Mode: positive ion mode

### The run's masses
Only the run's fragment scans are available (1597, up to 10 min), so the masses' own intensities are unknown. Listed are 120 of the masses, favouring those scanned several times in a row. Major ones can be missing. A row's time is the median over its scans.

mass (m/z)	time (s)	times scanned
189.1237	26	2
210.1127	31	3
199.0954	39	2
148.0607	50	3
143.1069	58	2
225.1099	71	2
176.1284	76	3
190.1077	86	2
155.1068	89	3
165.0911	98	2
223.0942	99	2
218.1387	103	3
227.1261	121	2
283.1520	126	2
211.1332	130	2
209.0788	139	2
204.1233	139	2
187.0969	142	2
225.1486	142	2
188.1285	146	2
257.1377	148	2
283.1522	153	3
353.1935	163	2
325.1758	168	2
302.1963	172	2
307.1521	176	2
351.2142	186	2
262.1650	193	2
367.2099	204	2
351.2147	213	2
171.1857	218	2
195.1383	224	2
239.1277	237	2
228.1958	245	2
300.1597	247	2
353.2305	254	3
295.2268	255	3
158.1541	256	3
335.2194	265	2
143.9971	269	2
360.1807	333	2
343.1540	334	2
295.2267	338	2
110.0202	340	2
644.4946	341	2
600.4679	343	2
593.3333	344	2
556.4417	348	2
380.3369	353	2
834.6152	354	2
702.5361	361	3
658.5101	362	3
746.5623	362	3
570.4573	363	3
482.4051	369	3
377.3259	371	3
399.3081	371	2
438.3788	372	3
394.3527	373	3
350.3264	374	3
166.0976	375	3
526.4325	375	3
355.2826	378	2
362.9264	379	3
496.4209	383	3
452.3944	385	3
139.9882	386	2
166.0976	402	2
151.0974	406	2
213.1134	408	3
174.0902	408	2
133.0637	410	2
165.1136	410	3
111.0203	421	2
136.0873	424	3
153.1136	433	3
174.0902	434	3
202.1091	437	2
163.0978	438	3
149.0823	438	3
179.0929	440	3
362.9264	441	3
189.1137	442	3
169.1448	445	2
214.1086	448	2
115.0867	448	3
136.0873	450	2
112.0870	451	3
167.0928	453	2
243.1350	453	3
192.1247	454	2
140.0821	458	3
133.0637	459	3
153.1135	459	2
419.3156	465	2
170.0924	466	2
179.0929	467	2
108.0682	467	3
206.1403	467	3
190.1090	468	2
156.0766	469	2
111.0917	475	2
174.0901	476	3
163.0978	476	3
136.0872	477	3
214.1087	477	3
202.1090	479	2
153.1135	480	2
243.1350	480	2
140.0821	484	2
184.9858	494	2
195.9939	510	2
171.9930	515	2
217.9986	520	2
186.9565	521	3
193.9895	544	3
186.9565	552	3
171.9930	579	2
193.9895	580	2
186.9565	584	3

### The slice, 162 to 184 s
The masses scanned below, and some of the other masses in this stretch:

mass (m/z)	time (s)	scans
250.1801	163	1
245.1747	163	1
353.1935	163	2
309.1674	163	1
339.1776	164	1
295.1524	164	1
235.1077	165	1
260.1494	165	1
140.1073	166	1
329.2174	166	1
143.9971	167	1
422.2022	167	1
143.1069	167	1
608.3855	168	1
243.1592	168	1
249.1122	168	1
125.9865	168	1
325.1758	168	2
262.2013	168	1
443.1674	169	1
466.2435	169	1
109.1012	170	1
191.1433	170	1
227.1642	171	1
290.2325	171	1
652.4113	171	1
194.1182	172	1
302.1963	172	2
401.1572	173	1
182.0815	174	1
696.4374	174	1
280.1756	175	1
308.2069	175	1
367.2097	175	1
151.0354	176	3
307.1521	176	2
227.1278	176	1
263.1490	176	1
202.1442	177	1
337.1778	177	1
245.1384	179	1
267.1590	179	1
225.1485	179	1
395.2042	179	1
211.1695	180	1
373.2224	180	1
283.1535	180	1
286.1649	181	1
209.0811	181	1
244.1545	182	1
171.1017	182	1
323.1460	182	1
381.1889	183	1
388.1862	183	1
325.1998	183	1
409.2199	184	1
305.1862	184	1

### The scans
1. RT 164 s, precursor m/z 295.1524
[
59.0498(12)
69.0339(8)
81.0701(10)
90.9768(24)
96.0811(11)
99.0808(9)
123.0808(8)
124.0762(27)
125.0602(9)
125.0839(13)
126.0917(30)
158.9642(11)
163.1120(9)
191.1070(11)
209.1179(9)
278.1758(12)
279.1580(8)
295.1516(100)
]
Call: Tentative composition C14H24NaO5+. Another ion of the same compound would help confirm this.

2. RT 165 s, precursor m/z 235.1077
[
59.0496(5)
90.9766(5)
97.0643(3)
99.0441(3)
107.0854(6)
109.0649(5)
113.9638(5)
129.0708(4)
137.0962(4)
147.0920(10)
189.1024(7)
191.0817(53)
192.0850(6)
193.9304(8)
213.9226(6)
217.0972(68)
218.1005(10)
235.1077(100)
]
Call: [M+H]+ of C12H14N2O3; best candidate, uncertain: 4-(2-hydroxyethyl)-6,7-dimethyl-1H-quinoxaline-2,3-dione, Cc1cc2[nH]c(=O)c(=O)n(CCO)c2cc1C. Estimated probability 0.52.
Chance of each structure for C12H14N2O3 [M+H]+:
- 52% 4-(2-hydroxyethyl)-6,7-dimethyl-1H-quinoxaline-2,3-dione, Cc1cc2[nH]c(=O)c(=O)n(CCO)c2cc1C
- 48% none of these
Peak formulas, by exact mass:
- 59.0496 = C3H7O+
- 97.0643 = C6H9O+
- 99.0441 = C5H7O2+
- 107.0854 = C8H11+
- 109.0649 = C7H9O+
- 129.0708 = C10H9+
- 137.0962 = C9H13O+
- 147.0920 = C9H11N2+
- 189.1024 = C11H13N2O+
- 191.0817 = C10H11N2O2+
- 217.0972 = C12H13N2O2+
- 235.1077 = C12H15N2O3+ (precursor)

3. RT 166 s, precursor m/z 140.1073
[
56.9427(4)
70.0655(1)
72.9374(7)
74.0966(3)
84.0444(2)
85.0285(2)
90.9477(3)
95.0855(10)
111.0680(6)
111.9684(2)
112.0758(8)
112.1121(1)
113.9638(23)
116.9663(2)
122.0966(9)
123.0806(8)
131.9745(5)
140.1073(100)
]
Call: Tentative composition C8H14NO+. Estimated probability 0.64.
Peak formulas, by exact mass:
- 70.0655 = C4H8N+
- 74.0966 = C4H12N+
- 84.0444 = C4H6NO+
- 95.0855 = C7H11+
- 112.0758 = C6H10NO+
- 112.1121 = C7H14N+
- 122.0966 = C8H12N+
- 123.0806 = C8H11O+
- 140.1073 = C8H14NO+ (precursor)

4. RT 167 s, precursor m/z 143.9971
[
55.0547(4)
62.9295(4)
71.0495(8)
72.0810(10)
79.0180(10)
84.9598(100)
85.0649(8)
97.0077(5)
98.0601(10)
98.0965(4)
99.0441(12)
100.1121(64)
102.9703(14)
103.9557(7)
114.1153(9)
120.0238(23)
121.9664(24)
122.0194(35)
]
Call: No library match. Formula: undetermined. Low-mass fragments fit 79.0180 C5H3O+.

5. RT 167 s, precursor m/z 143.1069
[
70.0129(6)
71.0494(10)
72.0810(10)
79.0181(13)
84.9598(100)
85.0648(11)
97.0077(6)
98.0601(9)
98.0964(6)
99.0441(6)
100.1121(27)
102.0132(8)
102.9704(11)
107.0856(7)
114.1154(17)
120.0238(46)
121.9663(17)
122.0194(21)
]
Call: Tentative composition C8H15O2+. Much of the strong signal is not assigned to this ion.

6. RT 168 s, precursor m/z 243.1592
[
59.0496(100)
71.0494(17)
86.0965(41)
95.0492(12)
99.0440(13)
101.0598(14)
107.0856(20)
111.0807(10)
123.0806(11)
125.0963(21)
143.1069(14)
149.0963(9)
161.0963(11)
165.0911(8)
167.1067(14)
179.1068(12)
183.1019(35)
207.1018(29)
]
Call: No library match. Formula: undetermined. Low-mass fragments fit 143.1069 C8H15O2+, 125.0963 C8H13O+, 123.0806 C8H11O+, 111.0807 C7H11O+, 107.0856 C8H11+, 101.0598 C5H9O2+, 99.0440 C5H7O2+, 95.0492 C6H7O+, 86.0965 C5H12N+, 71.0494 C4H7O+, 59.0496 C3H7O+.

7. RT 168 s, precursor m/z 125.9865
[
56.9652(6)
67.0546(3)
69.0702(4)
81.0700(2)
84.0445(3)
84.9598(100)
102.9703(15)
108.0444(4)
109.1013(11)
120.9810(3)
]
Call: Probably not a sample metabolite as such: calcium adduct ion, CaC3H4NO2+. Estimated probability 0.79.

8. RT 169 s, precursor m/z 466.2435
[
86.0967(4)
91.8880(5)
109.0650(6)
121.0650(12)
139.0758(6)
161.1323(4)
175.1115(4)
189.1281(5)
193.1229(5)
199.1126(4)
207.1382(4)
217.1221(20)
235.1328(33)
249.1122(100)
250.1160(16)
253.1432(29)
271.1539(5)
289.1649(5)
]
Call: Tentative composition C24H36NO8+. Estimated probability 0.77.
Peak formulas, by exact mass:
- 109.0650 = C7H9O+
- 121.0650 = C8H9O+
- 139.0758 = C8H11O2+
- 161.1323 = C12H17+
- 189.1281 = C13H17O+
- 193.1229 = C12H17O2+
- 217.1221 = C14H17O2+
- 235.1328 = C14H19O3+
- 249.1122 = C14H17O4+
- 253.1432 = C14H21O4+
- 271.1539 = C14H23O5+
- 289.1649 = C14H25O6+

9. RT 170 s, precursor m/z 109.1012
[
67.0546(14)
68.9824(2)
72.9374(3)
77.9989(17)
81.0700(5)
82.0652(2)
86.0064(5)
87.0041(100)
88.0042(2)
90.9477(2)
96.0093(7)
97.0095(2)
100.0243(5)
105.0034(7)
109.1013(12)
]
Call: The ion is C8H13+. This scan alone may not settle the call. Much of the strong signal is not assigned to this ion.

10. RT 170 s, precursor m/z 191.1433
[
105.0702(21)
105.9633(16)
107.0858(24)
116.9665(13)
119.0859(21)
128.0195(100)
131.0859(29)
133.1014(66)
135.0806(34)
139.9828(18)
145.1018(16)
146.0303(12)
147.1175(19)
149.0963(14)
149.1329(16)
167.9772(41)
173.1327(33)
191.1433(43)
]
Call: The ion is C13H19O+. Estimated probability 0.99.
Peak formulas, by exact mass:
- 105.0702 = C8H9+
- 107.0858 = C8H11+
- 119.0859 = C9H11+
- 131.0859 = C10H11+
- 133.1014 = C10H13+
- 135.0806 = C9H11O+
- 145.1018 = C11H13+
- 147.1175 = C11H15+
- 149.0963 = C10H13O+
- 149.1329 = C11H17+
- 173.1327 = C13H17+
- 191.1433 = C13H19O+ (precursor)

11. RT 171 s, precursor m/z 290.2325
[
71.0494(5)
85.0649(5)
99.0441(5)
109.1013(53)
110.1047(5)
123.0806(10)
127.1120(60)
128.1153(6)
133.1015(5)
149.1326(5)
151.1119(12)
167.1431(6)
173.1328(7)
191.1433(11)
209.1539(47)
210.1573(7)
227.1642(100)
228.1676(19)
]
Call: C15H32NO4+; most likely C15H28O4 as [M+NH4]+. No structure assigned. Estimated probability 0.85.
Peak formulas, by exact mass:
- 71.0494 = C4H7O+
- 85.0649 = C5H9O+
- 99.0441 = C5H7O2+
- 109.1013 = C8H13+
- 123.0806 = C8H11O+
- 127.1120 = C8H15O+
- 133.1015 = C10H13+
- 149.1326 = C11H17+
- 151.1119 = C10H15O+
- 173.1328 = C13H17+
- 191.1433 = C13H19O+
- 209.1539 = C13H21O2+
- 227.1642 = C13H23O3+

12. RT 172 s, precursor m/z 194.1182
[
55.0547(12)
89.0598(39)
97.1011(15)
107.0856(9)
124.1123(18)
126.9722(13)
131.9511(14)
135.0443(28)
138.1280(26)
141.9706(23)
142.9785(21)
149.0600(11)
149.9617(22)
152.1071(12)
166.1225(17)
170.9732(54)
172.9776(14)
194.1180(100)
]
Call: Tentative composition C11H16NO2+. This scan alone may not settle the call. Estimated probability 0.89.
Peak formulas, by exact mass:
- 55.0547 = C4H7+
- 97.1011 = C7H13+
- 107.0856 = C8H11+
- 124.1123 = C8H14N+
- 135.0443 = C8H7O2+
- 138.1280 = C9H16N+
- 149.0600 = C9H9O2+
- 152.1071 = C9H14NO+
- 166.1225 = C10H16NO+
- 194.1180 = C11H16NO2+ (precursor)

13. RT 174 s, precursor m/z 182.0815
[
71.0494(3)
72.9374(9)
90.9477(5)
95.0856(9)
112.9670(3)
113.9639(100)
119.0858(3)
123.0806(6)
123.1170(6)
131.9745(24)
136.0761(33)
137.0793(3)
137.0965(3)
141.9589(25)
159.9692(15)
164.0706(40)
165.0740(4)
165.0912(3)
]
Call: Tentative composition C9H12NO3+. Much of the strong signal is not assigned to this ion.

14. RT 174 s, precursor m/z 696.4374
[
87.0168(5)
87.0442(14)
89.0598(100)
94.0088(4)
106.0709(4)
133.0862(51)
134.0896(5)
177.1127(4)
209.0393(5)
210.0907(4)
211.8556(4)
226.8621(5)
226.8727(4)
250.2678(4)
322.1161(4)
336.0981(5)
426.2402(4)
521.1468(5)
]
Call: Likely HO-PEG15-OH, OCCOCCOCCOCCOCCOCCOCCOCCOCCOCCOCCOCCOCCOCCOCCO (C30H62O16, [M+NH4]+). Estimated probability 0.85.
Chance of each structure for C30H62O16 [M+NH4]+:
- 85% HO-PEG15-OH, OCCOCCOCCOCCOCCOCCOCCOCCOCCOCCOCCOCCOCCOCCOCCO
- 15% none of these
Peak formulas, by exact mass:
- 87.0442 = C4H7O2+
- 89.0598 = C4H9O2+
- 133.0862 = C6H13O3+
- 177.1127 = C8H17O4+

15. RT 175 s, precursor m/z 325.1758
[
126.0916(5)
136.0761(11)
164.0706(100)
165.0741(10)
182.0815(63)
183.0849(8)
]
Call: Tentative composition C16H25N2O5+. Another ion of the same compound would help confirm this. Estimated probability 0.86.
Peak formulas, by exact mass:
- 126.0916 = C7H12NO+
- 136.0761 = C8H10NO+
- 164.0706 = C9H10NO2+
- 182.0815 = C9H12NO3+

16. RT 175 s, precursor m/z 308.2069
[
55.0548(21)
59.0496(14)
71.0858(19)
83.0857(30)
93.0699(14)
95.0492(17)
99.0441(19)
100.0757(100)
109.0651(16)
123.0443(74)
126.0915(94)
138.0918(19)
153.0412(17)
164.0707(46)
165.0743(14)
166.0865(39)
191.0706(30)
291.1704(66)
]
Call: Tentative composition C14H30NO6+. This scan alone may not settle the call. Estimated probability 0.78.
Peak formulas, by exact mass:
- 55.0548 = C4H7+
- 59.0496 = C3H7O+
- 71.0858 = C5H11+
- 83.0857 = C6H11+
- 93.0699 = C7H9+
- 95.0492 = C6H7O+
- 99.0441 = C5H7O2+
- 100.0757 = C5H10NO+
- 109.0651 = C7H9O+
- 123.0443 = C7H7O2+
- 126.0915 = C7H12NO+
- 138.0918 = C8H12NO+
- 164.0707 = C9H10NO2+
- 166.0865 = C9H12NO2+

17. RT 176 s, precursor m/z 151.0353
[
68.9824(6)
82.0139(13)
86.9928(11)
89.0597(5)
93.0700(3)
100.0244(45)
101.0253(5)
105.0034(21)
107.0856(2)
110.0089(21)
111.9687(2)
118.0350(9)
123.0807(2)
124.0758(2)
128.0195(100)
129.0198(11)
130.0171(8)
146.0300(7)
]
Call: Probably not a sample metabolite as such: magnesium adduct ion, MgC5H7N2O2+. Estimated probability 0.79.

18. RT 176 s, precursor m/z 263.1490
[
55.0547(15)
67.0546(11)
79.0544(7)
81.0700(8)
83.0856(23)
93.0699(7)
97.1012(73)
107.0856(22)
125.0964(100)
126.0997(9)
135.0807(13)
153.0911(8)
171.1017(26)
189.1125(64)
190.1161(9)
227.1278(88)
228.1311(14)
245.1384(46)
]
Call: C12H22O6, [M+H]+: MG 9:1;O2 or an isomer (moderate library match). Belongs to monoacylglycerol.
Peak formulas, by exact mass:
- 55.0547 = C4H7+
- 67.0546 = C5H7+
- 79.0544 = C6H7+
- 81.0700 = C6H9+
- 83.0856 = C6H11+
- 93.0699 = C7H9+
- 97.1012 = C7H13+
- 107.0856 = C8H11+
- 125.0964 = C8H13O+
- 135.0807 = C9H11O+
- 153.0911 = C9H13O2+
- 171.1017 = C9H15O3+
- 189.1125 = C9H17O4+
- 227.1278 = C12H19O4+
- 245.1384 = C12H21O5+

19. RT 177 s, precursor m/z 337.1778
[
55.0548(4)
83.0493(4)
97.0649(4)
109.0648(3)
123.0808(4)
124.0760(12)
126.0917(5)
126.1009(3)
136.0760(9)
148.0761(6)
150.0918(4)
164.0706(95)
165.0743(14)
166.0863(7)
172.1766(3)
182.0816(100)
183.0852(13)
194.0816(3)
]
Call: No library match. Formula: undetermined. Low-mass fragments fit 136.0760 C8H10NO+, 124.0760 C7H10NO+.

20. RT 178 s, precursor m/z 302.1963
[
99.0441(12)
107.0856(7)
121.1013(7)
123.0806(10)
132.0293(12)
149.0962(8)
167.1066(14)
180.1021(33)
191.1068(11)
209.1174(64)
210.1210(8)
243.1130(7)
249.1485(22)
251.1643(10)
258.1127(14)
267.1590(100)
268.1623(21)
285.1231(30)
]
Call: C15H28NO5+; most likely C15H24O5 as [M+NH4]+. No structure assigned. Estimated probability 0.97.
Peak formulas, by exact mass:
- 99.0441 = C5H7O2+
- 107.0856 = C8H11+
- 121.1013 = C9H13+
- 123.0806 = C8H11O+
- 149.0962 = C10H13O+
- 167.1066 = C10H15O2+
- 191.1068 = C12H15O2+
- 209.1174 = C12H17O3+
- 249.1485 = C15H21O3+
- 267.1590 = C15H23O4+

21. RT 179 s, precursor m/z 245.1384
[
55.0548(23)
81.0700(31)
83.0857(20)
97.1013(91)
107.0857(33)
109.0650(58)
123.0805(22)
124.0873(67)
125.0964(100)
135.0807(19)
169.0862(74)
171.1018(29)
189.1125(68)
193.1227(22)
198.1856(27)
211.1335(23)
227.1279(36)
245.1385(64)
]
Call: Comes out with scan 18, and the two masses fit one molecule, C12H22O6, as [M+H]+ there and [M+H-H2O]+ here. The ion is then C12H21O5+.
Peak formulas, by exact mass:
- 55.0548 = C4H7+
- 81.0700 = C6H9+
- 83.0857 = C6H11+
- 97.1013 = C7H13+
- 107.0857 = C8H11+
- 109.0650 = C7H9O+
- 123.0805 = C8H11O+
- 125.0964 = C8H13O+
- 135.0807 = C9H11O+
- 169.0862 = C9H13O3+
- 171.1018 = C9H15O3+
- 189.1125 = C9H17O4+
- 227.1279 = C12H19O4+
- 245.1385 = C12H21O5+ (precursor)

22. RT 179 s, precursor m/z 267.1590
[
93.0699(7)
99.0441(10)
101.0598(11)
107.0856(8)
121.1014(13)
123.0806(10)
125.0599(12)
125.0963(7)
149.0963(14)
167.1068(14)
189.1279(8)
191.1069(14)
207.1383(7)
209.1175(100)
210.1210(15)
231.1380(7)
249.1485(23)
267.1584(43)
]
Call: The ion is C15H23O4+. Estimated probability 1.00.
Peak formulas, by exact mass:
- 93.0699 = C7H9+
- 99.0441 = C5H7O2+
- 101.0598 = C5H9O2+
- 107.0856 = C8H11+
- 121.1014 = C9H13+
- 123.0806 = C8H11O+
- 125.0599 = C7H9O2+
- 125.0963 = C8H13O+
- 149.0963 = C10H13O+
- 167.1068 = C10H15O2+
- 189.1279 = C13H17O+
- 191.1069 = C12H15O2+
- 207.1383 = C13H19O2+
- 209.1175 = C12H17O3+
- 231.1380 = C15H19O2+
- 249.1485 = C15H21O3+
- 267.1584 = C15H23O4+ (precursor)

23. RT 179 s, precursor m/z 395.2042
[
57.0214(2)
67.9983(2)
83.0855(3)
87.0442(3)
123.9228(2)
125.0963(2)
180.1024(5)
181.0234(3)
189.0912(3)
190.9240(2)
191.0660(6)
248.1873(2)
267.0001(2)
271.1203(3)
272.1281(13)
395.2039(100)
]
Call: The ion is C19H32NaO7+. Another ion of the same compound would help confirm this.

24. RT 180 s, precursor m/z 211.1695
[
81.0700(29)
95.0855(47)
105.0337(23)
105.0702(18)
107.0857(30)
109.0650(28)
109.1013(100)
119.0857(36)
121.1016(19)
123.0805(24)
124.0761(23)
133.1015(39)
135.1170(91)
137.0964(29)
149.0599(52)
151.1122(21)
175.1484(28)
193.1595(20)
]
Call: C13H23O2+; most likely C13H22O2 as [M+H]+. No structure assigned. Estimated probability 0.80.
Peak formulas, by exact mass:
- 81.0700 = C6H9+
- 95.0855 = C7H11+
- 105.0702 = C8H9+
- 107.0857 = C8H11+
- 109.0650 = C7H9O+
- 109.1013 = C8H13+
- 121.1016 = C9H13+
- 123.0805 = C8H11O+
- 133.1015 = C10H13+
- 135.1170 = C10H15+
- 137.0964 = C9H13O+
- 151.1122 = C10H15O+
- 175.1484 = C13H19+
- 193.1595 = C13H21O+

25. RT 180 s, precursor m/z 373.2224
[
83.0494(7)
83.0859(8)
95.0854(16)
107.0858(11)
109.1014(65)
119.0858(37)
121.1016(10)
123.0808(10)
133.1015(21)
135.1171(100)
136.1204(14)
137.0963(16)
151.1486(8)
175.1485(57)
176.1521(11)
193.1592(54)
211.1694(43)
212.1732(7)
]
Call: C19H33O7+; most likely C19H32O7 as [M+H]+. No structure assigned. Estimated probability 0.98. Likely class: Fatty Acyls.
Chance of each structure for C19H32O7 [M+H]+:
- 12% CC1=CC(=O)CC(C)(C)C1CCC(C)OC1OC(CO)C(O)C(O)C1O
- 88% none of these
Peak formulas, by exact mass:
- 83.0494 = C5H7O+
- 83.0859 = C6H11+
- 95.0854 = C7H11+
- 107.0858 = C8H11+
- 109.1014 = C8H13+
- 119.0858 = C9H11+
- 121.1016 = C9H13+
- 123.0808 = C8H11O+
- 133.1015 = C10H13+
- 135.1171 = C10H15+
- 137.0963 = C9H13O+
- 151.1486 = C11H19+
- 175.1485 = C13H19+
- 193.1592 = C13H21O+
- 211.1694 = C13H23O2+

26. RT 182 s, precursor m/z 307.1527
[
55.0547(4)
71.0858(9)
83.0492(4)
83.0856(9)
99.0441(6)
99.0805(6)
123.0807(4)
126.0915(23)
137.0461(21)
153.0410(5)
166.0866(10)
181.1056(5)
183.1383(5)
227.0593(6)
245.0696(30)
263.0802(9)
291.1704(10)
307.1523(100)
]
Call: Comes out with scan 20, and together they fit one molecule, C15H24O5, as [M+NH4]+ there and [M+Na]+ here. So this ion is probably C15H24NaO5+.

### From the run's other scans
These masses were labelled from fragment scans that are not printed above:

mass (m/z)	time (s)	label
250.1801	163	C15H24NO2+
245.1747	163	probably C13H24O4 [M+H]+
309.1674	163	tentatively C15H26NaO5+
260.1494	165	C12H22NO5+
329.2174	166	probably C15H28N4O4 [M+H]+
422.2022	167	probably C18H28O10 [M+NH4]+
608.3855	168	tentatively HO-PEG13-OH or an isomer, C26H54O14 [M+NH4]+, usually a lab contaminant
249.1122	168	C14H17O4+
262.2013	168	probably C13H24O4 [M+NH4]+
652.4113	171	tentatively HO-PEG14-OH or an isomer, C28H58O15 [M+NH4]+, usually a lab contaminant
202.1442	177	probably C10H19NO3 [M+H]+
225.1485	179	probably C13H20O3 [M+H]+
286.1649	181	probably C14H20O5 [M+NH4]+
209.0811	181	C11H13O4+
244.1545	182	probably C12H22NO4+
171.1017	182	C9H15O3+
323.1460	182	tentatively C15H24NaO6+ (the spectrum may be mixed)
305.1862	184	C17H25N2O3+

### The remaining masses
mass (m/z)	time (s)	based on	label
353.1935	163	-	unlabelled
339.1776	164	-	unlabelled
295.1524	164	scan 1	tentatively C14H24NaO5+
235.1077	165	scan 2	tentatively 4-(2-hydroxyethyl)-6,7-dimethyl-1H-quinoxaline-2,3-dione, C12H14N2O3 [M+H]+
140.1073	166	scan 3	tentatively C8H14NO+
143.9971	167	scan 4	unlabelled
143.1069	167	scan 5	tentatively C8H15O2+ (the spectrum may be mixed)
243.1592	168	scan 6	unlabelled
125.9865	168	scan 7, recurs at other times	probably a calcium adduct ion (perhaps background, or a peak's tail)
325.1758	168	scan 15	tentatively C16H25N2O5+
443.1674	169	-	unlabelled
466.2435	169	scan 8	tentatively C24H36NO8+
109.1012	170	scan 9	probably C8H13+ (the spectrum may be mixed)
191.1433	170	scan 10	C13H19O+
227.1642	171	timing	probably [M+H-H2O]+ of the molecule that gives 262.2013 (C13H24O4)
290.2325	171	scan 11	probably C15H28O4 [M+NH4]+
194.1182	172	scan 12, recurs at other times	tentatively C11H16NO2+ (perhaps background, or a peak's tail)
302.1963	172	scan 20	probably C15H24O5 [M+NH4]+
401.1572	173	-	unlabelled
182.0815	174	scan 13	tentatively C9H12NO3+ (the spectrum may be mixed)
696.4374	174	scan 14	likely HO-PEG15-OH, C30H62O16 [M+NH4]+, usually a lab contaminant
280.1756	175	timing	probably [M+NH4]+ of the molecule that gives 263.1490 (tentatively MG 9:1;O2 or an isomer)
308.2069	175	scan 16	tentatively C14H30NO6+
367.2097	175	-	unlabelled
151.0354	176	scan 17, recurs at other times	probably a magnesium adduct ion (perhaps background, or a peak's tail)
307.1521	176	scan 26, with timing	probably [M+Na]+ of the molecule that gives 302.1963 (C15H24O5)
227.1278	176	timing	probably [M+H-2H2O]+ of the molecule that gives 263.1490 (tentatively MG 9:1;O2 or an isomer)
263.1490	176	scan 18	tentatively MG 9:1;O2 or an isomer, C12H22O6 [M+H]+
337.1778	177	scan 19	unlabelled
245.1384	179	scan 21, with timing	probably [M+H-H2O]+ of the molecule that gives 263.1490 (tentatively MG 9:1;O2 or an isomer)
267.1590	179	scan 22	C15H23O4+
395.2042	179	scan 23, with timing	probably [M+Na]+ of the molecule that gives 373.2224 (C19H32O7)
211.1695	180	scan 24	probably C13H22O2 [M+H]+
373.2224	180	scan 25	probably C19H32O7 [M+H]+
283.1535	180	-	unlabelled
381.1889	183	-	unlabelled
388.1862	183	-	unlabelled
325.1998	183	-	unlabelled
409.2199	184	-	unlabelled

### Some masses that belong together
- At 168 s, 2 masses probably come from one molecule, C13H24O4: 262.2013 [M+NH4]+ and 227.1642 [M+H-H2O]+.
- At 172 s, 2 masses probably come from one molecule, C15H24O5: 302.1963 [M+NH4]+ and 307.1521 [M+Na]+.
- At 176 s, 4 masses probably come from one molecule, tentatively MG 9:1;O2 or an isomer (C12H22O6): 263.1490 [M+H]+, 280.1756 [M+NH4]+, 245.1384 [M+H-H2O]+ and 227.1278 [M+H-2H2O]+.
- At 180 s, 2 masses probably come from one molecule, C19H32O7: 373.2224 [M+H]+ and 395.2042 [M+Na]+.